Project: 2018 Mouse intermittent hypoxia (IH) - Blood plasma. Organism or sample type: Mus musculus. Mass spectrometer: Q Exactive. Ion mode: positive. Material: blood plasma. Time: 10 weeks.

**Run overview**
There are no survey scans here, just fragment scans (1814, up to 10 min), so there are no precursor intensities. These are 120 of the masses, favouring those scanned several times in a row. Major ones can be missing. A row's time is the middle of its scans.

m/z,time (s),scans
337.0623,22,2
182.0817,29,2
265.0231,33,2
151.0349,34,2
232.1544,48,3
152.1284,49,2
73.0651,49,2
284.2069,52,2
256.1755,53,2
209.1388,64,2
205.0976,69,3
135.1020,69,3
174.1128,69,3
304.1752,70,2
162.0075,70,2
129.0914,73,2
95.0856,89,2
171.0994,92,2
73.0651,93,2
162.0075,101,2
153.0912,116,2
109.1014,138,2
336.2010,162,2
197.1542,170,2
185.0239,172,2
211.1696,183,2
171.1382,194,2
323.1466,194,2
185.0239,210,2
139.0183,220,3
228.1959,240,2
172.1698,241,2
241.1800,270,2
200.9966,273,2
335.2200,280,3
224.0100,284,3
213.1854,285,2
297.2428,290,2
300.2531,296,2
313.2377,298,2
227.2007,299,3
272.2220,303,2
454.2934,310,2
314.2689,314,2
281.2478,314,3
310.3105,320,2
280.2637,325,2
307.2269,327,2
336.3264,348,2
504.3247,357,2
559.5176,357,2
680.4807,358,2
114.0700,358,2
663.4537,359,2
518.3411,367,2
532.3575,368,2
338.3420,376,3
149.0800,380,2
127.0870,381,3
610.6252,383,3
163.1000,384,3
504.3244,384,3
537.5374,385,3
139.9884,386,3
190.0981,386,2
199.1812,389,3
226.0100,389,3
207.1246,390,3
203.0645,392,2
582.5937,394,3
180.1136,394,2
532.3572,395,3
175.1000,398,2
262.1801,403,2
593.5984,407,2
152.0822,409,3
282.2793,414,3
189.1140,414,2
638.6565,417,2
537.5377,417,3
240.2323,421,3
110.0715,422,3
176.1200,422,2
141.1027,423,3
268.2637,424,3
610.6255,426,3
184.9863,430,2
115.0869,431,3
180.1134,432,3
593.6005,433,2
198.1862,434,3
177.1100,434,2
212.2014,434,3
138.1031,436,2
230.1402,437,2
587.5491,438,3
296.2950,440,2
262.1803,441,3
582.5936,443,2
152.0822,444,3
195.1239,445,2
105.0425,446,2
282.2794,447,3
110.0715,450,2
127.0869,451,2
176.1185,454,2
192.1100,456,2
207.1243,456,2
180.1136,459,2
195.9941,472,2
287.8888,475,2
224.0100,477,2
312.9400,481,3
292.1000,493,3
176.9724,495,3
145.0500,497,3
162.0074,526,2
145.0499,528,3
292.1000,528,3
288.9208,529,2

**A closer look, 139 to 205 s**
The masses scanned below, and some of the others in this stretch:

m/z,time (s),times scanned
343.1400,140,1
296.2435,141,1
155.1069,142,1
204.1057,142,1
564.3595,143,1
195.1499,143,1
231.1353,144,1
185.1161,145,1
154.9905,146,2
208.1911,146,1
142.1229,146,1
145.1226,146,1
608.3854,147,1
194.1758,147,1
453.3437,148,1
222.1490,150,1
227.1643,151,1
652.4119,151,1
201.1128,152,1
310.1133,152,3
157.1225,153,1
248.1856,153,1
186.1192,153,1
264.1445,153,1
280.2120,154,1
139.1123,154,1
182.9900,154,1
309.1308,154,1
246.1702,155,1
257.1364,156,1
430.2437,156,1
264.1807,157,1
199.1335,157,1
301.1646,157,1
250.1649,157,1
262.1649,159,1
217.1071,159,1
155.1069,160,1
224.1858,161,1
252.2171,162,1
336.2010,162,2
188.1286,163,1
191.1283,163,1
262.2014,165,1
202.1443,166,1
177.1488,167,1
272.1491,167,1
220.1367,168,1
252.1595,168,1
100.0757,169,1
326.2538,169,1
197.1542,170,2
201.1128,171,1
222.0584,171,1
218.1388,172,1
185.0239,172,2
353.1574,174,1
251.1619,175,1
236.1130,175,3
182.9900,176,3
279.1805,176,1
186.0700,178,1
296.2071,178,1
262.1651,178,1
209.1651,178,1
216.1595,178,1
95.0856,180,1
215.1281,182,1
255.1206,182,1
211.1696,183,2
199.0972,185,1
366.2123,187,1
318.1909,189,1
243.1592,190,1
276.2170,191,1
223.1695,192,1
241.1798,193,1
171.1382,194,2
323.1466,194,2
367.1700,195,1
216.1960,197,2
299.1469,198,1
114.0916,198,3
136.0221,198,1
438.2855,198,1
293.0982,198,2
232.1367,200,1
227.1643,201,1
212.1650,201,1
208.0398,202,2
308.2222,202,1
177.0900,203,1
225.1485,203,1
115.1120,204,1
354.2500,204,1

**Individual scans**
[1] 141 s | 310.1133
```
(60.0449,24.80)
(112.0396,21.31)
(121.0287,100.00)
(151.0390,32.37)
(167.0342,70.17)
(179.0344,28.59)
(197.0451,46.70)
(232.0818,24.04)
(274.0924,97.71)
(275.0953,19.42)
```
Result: N-acetylneuraminate, C11H19NO9, [M+H]+, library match (level 2). SMILES CC(O)=NC1C(O)CC(O)(C(=O)O)OC1C(O)C(O)CO The spectrum does not separate it from Aceneuramic acid (CC(=O)NC(C(O)CC(=O)C(=O)O)C(O)C(O)C(O)CO).
Fragment ions:
- m/z 274.0924 C11H16NO7+
- m/z 232.0818 C9H14NO6+
- m/z 197.0451 C9H9O5+
- m/z 179.0344 C9H7O4+
- m/z 167.0342 C8H7O4+
- m/z 151.0390 C8H7O3+
- m/z 121.0287 C7H5O2+
- m/z 112.0396 C5H6NO2+
- m/z 60.0449 C2H6NO+

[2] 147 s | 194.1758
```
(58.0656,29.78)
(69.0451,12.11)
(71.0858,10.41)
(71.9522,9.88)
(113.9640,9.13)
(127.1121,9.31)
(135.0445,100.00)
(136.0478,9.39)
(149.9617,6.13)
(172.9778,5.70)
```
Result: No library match. No confident formula.

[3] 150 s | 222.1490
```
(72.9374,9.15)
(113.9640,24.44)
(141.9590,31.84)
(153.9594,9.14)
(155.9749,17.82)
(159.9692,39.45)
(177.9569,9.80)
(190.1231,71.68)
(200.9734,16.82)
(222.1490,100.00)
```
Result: Ion formula probably C13H20NO2+. This ion alone may not settle the call.

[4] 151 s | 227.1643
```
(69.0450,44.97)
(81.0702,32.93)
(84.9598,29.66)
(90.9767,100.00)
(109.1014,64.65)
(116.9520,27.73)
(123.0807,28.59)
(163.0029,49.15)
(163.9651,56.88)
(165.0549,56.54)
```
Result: Ion C13H23O3+, likely [M+H]+ of C13H22O3; structure open. Much of the strong signal is not assigned to this ion.

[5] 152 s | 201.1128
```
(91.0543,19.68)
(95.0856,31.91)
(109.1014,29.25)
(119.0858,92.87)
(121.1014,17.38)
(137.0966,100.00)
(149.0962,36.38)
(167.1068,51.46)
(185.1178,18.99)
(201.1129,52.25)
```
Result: Composition C10H17O4+; not identified further.
Fragment ions:
- m/z 201.1129 C10H17O4+ precursor
- m/z 137.0966 C9H13O+
- m/z 121.1014 C9H13+
- m/z 119.0858 C9H11+
- m/z 109.1014 C8H13+
- m/z 95.0856 C7H11+
- m/z 91.0543 C7H7+

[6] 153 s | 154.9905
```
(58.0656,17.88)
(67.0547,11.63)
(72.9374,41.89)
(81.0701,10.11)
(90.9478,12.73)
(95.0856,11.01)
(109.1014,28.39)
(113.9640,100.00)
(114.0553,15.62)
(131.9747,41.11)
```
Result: Likely iron adduct ion: FeC4H7N2O+.

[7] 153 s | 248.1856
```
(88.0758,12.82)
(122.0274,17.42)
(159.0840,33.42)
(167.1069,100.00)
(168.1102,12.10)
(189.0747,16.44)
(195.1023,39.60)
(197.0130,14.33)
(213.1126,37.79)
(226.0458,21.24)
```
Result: Ion C12H26NO4+, likely [M+NH4]+ of C12H22O4; structure open. Much of the strong signal is not assigned to this ion.

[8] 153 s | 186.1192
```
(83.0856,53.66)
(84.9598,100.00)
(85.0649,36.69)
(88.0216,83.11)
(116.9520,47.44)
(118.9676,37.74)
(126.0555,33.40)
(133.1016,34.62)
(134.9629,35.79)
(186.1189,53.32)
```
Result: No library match. No confident formula.

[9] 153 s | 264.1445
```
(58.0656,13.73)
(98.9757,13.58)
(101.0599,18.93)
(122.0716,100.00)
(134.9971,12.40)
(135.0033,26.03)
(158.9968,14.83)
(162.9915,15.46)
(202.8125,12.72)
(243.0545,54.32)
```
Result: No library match. No confident formula. Small ions: 122.0716 C6H8N3+, 101.0599 C5H9O2+, 58.0656 C3H8N+.

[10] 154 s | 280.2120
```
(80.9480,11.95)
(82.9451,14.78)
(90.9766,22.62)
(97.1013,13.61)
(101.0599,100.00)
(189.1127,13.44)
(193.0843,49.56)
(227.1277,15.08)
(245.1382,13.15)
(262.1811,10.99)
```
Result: Ion formula probably C13H30NO5+.

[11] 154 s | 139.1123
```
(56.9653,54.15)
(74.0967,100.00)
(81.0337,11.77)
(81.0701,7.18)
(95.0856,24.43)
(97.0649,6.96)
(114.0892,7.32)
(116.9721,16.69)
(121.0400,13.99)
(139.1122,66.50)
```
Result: Ion formula probably C9H15O+. Much of the strong signal is not assigned to this ion.

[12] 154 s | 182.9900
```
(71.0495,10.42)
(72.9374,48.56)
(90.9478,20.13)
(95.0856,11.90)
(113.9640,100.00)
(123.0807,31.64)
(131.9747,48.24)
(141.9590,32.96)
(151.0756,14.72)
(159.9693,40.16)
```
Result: Likely inorganic or metal-containing ion.

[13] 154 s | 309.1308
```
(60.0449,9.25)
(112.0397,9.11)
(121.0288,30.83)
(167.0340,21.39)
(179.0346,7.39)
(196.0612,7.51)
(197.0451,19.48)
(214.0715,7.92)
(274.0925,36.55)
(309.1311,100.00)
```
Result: Ion formula probably C11H21N2O8+.
Fragment ions:
- m/z 309.1311 C11H21N2O8+ precursor
- m/z 274.0925 C11H16NO7+
- m/z 214.0715 C9H12NO5+
- m/z 197.0451 C9H9O5+
- m/z 196.0612 C9H10NO4+
- m/z 179.0346 C9H7O4+
- m/z 167.0340 C8H7O4+
- m/z 121.0288 C7H5O2+
- m/z 112.0397 C5H6NO2+
- m/z 60.0449 C2H6NO+

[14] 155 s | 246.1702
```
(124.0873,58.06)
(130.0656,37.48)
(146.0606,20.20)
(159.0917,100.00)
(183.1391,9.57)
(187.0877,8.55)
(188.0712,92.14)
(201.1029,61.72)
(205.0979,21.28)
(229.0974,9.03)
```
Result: Ion formula probably C12H24NO4+. Much of the strong signal is not assigned to this ion.

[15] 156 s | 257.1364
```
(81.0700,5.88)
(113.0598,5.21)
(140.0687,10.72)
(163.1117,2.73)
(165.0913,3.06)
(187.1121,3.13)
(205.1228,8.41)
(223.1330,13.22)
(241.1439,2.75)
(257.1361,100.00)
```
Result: Ion formula probably C11H22NaO5+. This ion alone may not settle the call.
Fragment ions:
- m/z 257.1361 C11H22NaO5+ precursor
- m/z 165.0913 C10H13O2+
- m/z 163.1117 C11H15O+
- m/z 113.0598 C6H9O2+
- m/z 81.0700 C6H9+

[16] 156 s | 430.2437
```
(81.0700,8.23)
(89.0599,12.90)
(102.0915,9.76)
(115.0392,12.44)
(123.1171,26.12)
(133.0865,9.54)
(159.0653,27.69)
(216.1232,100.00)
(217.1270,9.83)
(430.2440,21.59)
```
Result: [M+H]+ of C21H35NO8, probably COC(=O)CCC(=O)OCCN1C(C)(C)CC(OC(=O)CCC(=O)OC)CC1(C)C.
Ranked candidates for C21H35NO8 [M+H]+:
- COC(=O)CCC(=O)OCCN1C(C)(C)CC(OC(=O)CCC(=O)OC)CC1(C)C, p=0.76
- none of these, p=0.24
Fragment ions:
- m/z 430.2440 C21H36NO8+ precursor
- m/z 216.1232 C10H18NO4+
- m/z 159.0653 C7H11O4+ (piece *CCOC(=O)CCC(=O)OC)
- m/z 133.0865 C6H13O3+
- m/z 123.1171 C9H15+
- m/z 115.0392 C5H7O3+ (piece *C(=O)CCC(=O)OC)
- m/z 102.0915 C5H12NO+
- m/z 89.0599 C4H9O2+ (piece *CCC(=O)OC)
- m/z 81.0700 C6H9+

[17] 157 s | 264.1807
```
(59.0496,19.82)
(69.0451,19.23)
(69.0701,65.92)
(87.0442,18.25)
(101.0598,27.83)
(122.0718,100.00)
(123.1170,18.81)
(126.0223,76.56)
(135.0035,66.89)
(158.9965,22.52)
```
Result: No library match. No confident formula. Small ions: 122.0718 C6H8N3+, 101.0598 C5H9O2+, 87.0442 C4H7O2+, 69.0701 C5H9+, 69.0451 C3H5N2+, 59.0496 C3H7O+.

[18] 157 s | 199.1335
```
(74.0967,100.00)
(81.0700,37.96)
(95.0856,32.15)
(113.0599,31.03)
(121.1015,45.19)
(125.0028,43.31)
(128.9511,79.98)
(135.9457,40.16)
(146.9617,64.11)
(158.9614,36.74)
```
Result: Ion formula probably C11H19O3+. This ion alone may not settle the call. Much of the strong signal is not assigned to this ion.

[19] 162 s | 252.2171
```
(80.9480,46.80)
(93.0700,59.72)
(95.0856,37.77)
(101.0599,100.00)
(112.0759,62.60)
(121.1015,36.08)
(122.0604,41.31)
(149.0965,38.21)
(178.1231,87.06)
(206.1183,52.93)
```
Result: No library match. No confident formula.

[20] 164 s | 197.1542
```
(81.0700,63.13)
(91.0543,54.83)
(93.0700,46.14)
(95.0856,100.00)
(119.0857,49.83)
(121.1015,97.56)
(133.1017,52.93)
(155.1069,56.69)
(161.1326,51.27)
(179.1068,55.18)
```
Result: Composition C12H21O2+; not identified further.
Fragment ions:
- m/z 161.1326 C12H17+
- m/z 155.1069 C9H15O2+
- m/z 133.1017 C10H13+
- m/z 121.1015 C9H13+
- m/z 119.0857 C9H11+
- m/z 95.0856 C7H11+
- m/z 93.0700 C7H9+
- m/z 91.0543 C7H7+
- m/z 81.0700 C6H9+

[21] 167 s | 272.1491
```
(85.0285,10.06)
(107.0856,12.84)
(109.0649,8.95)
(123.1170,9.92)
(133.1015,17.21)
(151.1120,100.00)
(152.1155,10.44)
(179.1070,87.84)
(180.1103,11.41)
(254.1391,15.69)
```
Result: Ion C13H22NO5+, likely [M+H]+ of C13H21NO5; structure open. Class: Carboxylic acids and derivatives.
Fragment ions:
- m/z 254.1391 C13H20NO4+
- m/z 179.1070 C11H15O2+
- m/z 151.1120 C10H15O+
- m/z 133.1015 C10H13+
- m/z 123.1170 C9H15+
- m/z 109.0649 C7H9O+
- m/z 107.0856 C8H11+
- m/z 85.0285 C4H5O2+

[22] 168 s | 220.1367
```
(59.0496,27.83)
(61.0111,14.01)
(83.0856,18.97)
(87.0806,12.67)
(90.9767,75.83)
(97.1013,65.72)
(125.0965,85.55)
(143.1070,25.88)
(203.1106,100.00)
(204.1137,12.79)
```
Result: Composition C10H22NO2S+; not identified further.
Fragment ions:
- m/z 203.1106 C10H19O2S+
- m/z 143.1070 C8H15O2+
- m/z 125.0965 C8H13O+
- m/z 97.1013 C7H13+
- m/z 87.0806 C5H11O+
- m/z 83.0856 C6H11+
- m/z 61.0111 C2H5S+
- m/z 59.0496 C3H7O+

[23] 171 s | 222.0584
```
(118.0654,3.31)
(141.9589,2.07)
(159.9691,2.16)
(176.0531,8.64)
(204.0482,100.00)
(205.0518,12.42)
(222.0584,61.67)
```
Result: Composition C11H12NO2S+; not identified further.
Ranked candidates for C11H11NO2S [M+H]+:
- 4-(1,3-benzothiazol-2-yl)butanoic acid, O=C(O)CCCc1nc2ccccc2s1, p=0.25
- none of these, p=0.75
Fragment ions:
- m/z 222.0584 C11H12NO2S+ precursor
- m/z 204.0482 C11H10NOS+
- m/z 176.0531 C10H10NS+

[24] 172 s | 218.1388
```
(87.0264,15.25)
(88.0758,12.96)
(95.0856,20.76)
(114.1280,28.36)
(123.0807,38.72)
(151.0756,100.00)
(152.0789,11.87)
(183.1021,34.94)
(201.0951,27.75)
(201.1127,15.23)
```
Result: Composition C10H20NO4+; not identified further.
Fragment ions:
- m/z 201.1127 C10H17O4+
- m/z 183.1021 C10H15O3+
- m/z 151.0756 C9H11O2+
- m/z 123.0807 C8H11O+
- m/z 95.0856 C7H11+

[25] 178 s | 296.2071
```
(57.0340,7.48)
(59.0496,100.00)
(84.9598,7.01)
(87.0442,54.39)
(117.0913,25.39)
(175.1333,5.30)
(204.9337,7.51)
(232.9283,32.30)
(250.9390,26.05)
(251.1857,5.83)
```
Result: Ion C13H30NO6+, likely [M+NH4]+ of C13H26O6; structure open.
Ranked candidates for C13H26O6 [M+NH4]+:
- CC(COC(C)COC(C)COC(C)CO)OC=O (in silico), p=0.09
- CC(O)COC(C)COC(C)COC(C)COC=O (in silico), p=0.06
- none of these, p=0.85
Fragment ions:
- m/z 251.1857 C12H27O5+
- m/z 175.1333 C9H19O3+
- m/z 117.0913 C6H13O2+
- m/z 87.0442 C4H7O2+
- m/z 59.0496 C3H7O+
- m/z 57.0340 C3H5O+

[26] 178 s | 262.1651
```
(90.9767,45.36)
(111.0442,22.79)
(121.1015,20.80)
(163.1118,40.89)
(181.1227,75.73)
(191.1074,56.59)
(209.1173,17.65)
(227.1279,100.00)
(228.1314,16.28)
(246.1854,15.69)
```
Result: Ion C12H24NO5+, likely [M+NH4]+ of C12H20O5; structure open.
Fragment ions:
- m/z 227.1279 C12H19O4+
- m/z 209.1173 C12H17O3+
- m/z 191.1074 C12H15O2+
- m/z 181.1227 C11H17O2+
- m/z 163.1118 C11H15O+
- m/z 121.1015 C9H13+
- m/z 111.0442 C6H7O2+

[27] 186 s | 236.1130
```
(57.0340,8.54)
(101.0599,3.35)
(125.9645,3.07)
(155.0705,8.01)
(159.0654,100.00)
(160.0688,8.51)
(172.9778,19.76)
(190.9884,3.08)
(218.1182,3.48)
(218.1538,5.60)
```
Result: Tentatively triacetin, CC(=O)OCC(COC(C)=O)OC(C)=O (C9H14O6, [M+NH4]+).
Ranked candidates for C9H14O6 [M+NH4]+:
- triacetin, CC(=O)OCC(COC(C)=O)OC(C)=O, p=0.53
- none of these, p=0.47
Fragment ions:
- m/z 159.0654 C7H11O4+
- m/z 155.0705 C8H11O3+
- m/z 57.0340 C3H5O+

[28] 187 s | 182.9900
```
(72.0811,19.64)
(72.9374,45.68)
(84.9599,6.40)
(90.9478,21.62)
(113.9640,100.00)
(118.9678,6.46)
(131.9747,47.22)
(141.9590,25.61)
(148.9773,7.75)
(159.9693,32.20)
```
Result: Likely inorganic or metal-containing ion.

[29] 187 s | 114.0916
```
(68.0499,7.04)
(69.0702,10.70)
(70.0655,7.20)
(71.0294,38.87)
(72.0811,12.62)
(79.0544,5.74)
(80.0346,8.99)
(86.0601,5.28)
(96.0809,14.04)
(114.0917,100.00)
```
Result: Ion C6H12NO+, likely [M+H]+ of C6H11NO; structure open.
Fragment ions:
- m/z 114.0917 C6H12NO+ precursor
- m/z 96.0809 C6H10N+
- m/z 86.0601 C4H8NO+
- m/z 79.0544 C6H7+
- m/z 72.0811 C4H10N+
- m/z 70.0655 C4H8N+
- m/z 69.0702 C5H9+
- m/z 68.0499 C4H6N+

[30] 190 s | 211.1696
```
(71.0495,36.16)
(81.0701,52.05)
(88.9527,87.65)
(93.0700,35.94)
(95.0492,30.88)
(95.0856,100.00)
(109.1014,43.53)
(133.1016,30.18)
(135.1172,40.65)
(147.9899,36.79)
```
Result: Ion C13H23O2+, likely [M+H]+ of C13H22O2; structure open.
Fragment ions:
- m/z 135.1172 C10H15+
- m/z 133.1016 C10H13+
- m/z 109.1014 C8H13+
- m/z 95.0856 C7H11+
- m/z 95.0492 C6H7O+
- m/z 93.0700 C7H9+
- m/z 81.0701 C6H9+
- m/z 71.0495 C4H7O+

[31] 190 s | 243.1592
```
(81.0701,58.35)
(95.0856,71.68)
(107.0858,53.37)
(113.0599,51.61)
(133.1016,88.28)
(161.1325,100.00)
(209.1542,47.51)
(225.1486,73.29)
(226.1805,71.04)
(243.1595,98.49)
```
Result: Composition C13H23O4+; not identified further.
Fragment ions:
- m/z 243.1595 C13H23O4+ precursor
- m/z 225.1486 C13H21O3+
- m/z 161.1325 C12H17+
- m/z 133.1016 C10H13+
- m/z 113.0599 C6H9O2+
- m/z 107.0858 C8H11+
- m/z 95.0856 C7H11+
- m/z 81.0701 C6H9+

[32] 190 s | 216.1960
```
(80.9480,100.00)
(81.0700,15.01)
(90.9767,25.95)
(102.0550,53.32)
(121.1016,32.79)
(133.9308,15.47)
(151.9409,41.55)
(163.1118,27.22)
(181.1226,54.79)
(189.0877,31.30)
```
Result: Composition C12H26NO2+; not identified further. Much of the strong signal is not assigned to this ion.

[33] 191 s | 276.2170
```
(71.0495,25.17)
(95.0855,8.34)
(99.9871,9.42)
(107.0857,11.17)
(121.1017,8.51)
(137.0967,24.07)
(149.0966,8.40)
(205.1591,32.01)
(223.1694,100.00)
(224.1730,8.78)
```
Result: Ion C14H30NO4+, likely [M+NH4]+ of C14H26O4; structure open.
Fragment ions:
- m/z 223.1694 C14H23O2+
- m/z 205.1591 C14H21O+
- m/z 149.0966 C10H13O+
- m/z 137.0967 C9H13O+
- m/z 121.1017 C9H13+
- m/z 107.0857 C8H11+
- m/z 95.0855 C7H11+
- m/z 71.0495 C4H7O+

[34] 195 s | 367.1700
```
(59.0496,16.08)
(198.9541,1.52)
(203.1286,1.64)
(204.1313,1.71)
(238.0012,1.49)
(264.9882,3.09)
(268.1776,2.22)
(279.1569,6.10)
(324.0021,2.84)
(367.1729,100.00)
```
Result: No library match. No confident formula. Small ions: 59.0496 C3H7O+.

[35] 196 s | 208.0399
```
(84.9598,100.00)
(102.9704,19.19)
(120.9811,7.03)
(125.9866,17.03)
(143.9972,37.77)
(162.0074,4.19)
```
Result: Likely calcium adduct ion: CaC7H10N3O2+.

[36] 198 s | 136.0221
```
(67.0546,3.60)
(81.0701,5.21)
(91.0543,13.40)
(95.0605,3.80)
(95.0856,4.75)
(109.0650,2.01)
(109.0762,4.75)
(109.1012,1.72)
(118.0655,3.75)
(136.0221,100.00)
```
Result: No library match. No confident formula.

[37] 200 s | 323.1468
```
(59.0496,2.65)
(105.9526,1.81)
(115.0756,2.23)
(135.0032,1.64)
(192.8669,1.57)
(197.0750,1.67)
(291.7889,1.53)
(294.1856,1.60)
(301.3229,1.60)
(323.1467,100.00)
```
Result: Composition C15H24NaO6+; not identified further. This ion alone may not settle the call.

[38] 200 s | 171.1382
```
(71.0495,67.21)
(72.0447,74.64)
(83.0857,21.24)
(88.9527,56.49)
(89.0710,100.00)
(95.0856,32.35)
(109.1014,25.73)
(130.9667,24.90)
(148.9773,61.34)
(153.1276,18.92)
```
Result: Composition C10H19O2+; not identified further.

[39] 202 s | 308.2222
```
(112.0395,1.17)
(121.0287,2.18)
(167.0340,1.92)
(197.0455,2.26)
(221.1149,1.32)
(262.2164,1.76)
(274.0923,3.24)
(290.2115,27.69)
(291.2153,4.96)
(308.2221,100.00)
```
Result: Ion C18H30NO3+, likely [M+H]+ of C18H29NO3; structure open.
Ranked candidates for C18H29NO3 [M+H]+:
- 1-hydroxy-12-(5-hydroxy-6-methylpyridin-2-yl)dodecan-6-one, Cc1nc(CCCCCCC(=O)CCCCCO)ccc1O, p=0.06
- 12-(4-hydroxyanilino)dodecanoic acid, O=C(O)CCCCCCCCCCCNc1ccc(O)cc1, p=0.04
- O=C(O)CC1(CN2CC3(CCCCC3)CC2=O)CCCCC1, p=0.03
- none of these, p=0.87
Fragment ions:
- m/z 308.2221 C18H30NO3+ precursor
- m/z 290.2115 C18H28NO2+
- m/z 262.2164 C17H28NO+
- m/z 121.0287 C7H5O2+
- m/z 112.0395 C5H6NO2+

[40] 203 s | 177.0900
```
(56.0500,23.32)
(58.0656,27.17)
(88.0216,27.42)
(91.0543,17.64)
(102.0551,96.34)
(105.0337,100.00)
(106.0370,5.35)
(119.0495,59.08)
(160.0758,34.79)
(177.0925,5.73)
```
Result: Ion C6H13N2O4+, likely [M+H]+ of C6H12N2O4; structure open. Much of the strong signal is not assigned to this ion.

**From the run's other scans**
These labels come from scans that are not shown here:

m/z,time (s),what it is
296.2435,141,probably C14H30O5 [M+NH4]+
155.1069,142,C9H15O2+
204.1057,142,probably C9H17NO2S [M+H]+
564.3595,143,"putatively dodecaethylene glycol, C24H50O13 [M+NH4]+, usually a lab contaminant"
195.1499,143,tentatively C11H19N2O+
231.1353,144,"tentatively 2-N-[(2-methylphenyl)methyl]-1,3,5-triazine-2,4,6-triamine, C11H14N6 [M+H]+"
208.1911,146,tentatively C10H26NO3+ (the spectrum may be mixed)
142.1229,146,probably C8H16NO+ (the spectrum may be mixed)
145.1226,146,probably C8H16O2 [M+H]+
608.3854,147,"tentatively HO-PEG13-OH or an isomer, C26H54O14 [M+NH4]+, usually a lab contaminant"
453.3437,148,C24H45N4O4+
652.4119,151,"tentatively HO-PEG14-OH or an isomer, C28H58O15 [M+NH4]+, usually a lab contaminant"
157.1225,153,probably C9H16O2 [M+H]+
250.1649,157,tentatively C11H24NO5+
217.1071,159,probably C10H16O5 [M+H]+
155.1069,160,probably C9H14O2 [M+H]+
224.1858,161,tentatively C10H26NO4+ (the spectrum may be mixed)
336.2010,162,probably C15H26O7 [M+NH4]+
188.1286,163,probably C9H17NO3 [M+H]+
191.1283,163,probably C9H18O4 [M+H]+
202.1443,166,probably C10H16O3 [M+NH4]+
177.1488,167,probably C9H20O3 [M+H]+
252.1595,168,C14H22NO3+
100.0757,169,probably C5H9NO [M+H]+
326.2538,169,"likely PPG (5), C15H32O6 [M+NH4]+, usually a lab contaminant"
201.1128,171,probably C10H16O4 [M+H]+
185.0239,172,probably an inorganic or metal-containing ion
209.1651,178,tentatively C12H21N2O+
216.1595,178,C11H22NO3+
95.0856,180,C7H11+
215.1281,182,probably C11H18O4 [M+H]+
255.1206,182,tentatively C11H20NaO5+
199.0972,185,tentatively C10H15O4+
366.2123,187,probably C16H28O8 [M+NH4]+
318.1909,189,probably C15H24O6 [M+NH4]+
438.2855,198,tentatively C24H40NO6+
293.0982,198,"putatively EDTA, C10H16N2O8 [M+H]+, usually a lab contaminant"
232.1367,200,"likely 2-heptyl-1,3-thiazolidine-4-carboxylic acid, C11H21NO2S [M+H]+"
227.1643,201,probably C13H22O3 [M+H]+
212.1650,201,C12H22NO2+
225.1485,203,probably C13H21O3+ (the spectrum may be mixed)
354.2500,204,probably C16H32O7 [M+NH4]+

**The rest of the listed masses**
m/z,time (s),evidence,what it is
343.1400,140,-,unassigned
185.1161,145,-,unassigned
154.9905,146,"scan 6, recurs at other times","probably an iron adduct ion (perhaps background, or a peak's tail)"
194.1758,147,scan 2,unassigned
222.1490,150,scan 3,tentatively C13H20NO2+
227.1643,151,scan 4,probably C13H22O3 [M+H]+ (the spectrum may be mixed)
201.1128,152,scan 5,C10H17O4+
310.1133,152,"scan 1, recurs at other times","putatively N-acetylneuraminate or an isomer, C11H19NO9 [M+H]+ (perhaps background, or a peak's tail)"
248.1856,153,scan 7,probably C12H22O4 [M+NH4]+ (the spectrum may be mixed)
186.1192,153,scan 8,unassigned
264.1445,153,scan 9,unassigned
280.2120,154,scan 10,tentatively C13H30NO5+
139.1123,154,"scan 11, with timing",probably [M+H-H2O]+ of the molecule that gives 157.1225 (C9H16O2)
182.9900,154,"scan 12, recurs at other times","probably an inorganic or metal-containing ion (perhaps background, or a peak's tail)"
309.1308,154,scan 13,tentatively C11H21N2O8+
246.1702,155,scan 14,tentatively C12H24NO4+ (the spectrum may be mixed)
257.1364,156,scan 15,tentatively C11H22NaO5+
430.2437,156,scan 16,"likely COC(=O)CCC(=O)OCCN1C(C)(C)CC(OC(=O)CCC(=O)OC)CC1(C)C, C21H35NO8 [M+H]+, usually a lab contaminant"
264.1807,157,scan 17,unassigned
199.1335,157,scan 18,tentatively C11H19O3+ (the spectrum may be mixed)
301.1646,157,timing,probably [M+H-H2O]+ of the molecule that gives 336.2010 (C15H26O7)
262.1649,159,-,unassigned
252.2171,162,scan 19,unassigned
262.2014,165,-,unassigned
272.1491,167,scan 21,probably C13H21NO5 [M+H]+
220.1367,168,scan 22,C10H22NO2S+
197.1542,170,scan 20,C12H21O2+
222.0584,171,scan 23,C11H12NO2S+
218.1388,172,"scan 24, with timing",probably [M+NH4]+ of the molecule that gives 201.1128 (C10H16O4)
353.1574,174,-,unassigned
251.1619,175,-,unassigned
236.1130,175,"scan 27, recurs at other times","tentatively triacetin, C9H14O6 [M+NH4]+ (perhaps background, or a peak's tail)"
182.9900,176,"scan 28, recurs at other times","probably an inorganic or metal-containing ion (perhaps background, or a peak's tail)"
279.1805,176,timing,probably [M+H]+ of the molecule that gives 296.2071 (C13H26O6)
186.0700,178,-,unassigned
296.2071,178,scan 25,probably C13H26O6 [M+NH4]+
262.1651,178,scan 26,probably C12H20O5 [M+NH4]+
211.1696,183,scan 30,probably C13H22O2 [M+H]+
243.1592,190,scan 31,C13H23O4+
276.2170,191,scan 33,probably C14H26O4 [M+NH4]+
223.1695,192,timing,probably [M+H-2H2O]+ of the molecule that gives 276.2170 (C14H26O4)
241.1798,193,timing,probably [M+H-H2O]+ of the molecule that gives 276.2170 (C14H26O4)
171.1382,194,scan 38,probably C10H19O2+
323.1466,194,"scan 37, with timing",probably [M+Na]+ of the molecule that gives 318.1909 (C15H24O6)
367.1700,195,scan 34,unassigned
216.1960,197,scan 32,probably C12H26NO2+ (the spectrum may be mixed)
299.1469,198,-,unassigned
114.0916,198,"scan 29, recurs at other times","probably C6H11NO [M+H]+ (perhaps background, or a peak's tail)"
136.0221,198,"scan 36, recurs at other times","unassigned (perhaps background, or a peak's tail)"
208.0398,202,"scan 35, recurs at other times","probably a calcium adduct ion (perhaps background, or a peak's tail)"
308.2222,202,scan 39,probably C18H29NO3 [M+H]+
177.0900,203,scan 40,probably C6H12N2O4 [M+H]+ (the spectrum may be mixed)
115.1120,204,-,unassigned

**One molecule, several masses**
- At 153 s, 2 masses probably come from one molecule, C9H16O2: 157.1225 [M+H]+ and 139.1123 [M+H-H2O]+.
- At 162 s, 2 masses probably come from one molecule, C15H26O7: 336.2010 [M+NH4]+ and 301.1646 [M+H-H2O]+.
- At 171 s, 2 masses probably come from one molecule, C10H16O4: 201.1128 [M+H]+ and 218.1388 [M+NH4]+.
- At 178 s, 2 masses probably come from one molecule, C13H26O6: 296.2071 [M+NH4]+ and 279.1805 [M+H]+.
- At 189 s, 2 masses probably come from one molecule, C15H24O6: 318.1909 [M+NH4]+ and 323.1466 [M+Na]+.
- At 191 s, 3 masses probably come from one molecule, C14H26O4: 276.2170 [M+NH4]+, 241.1798 [M+H-H2O]+ and 223.1695 [M+H-2H2O]+.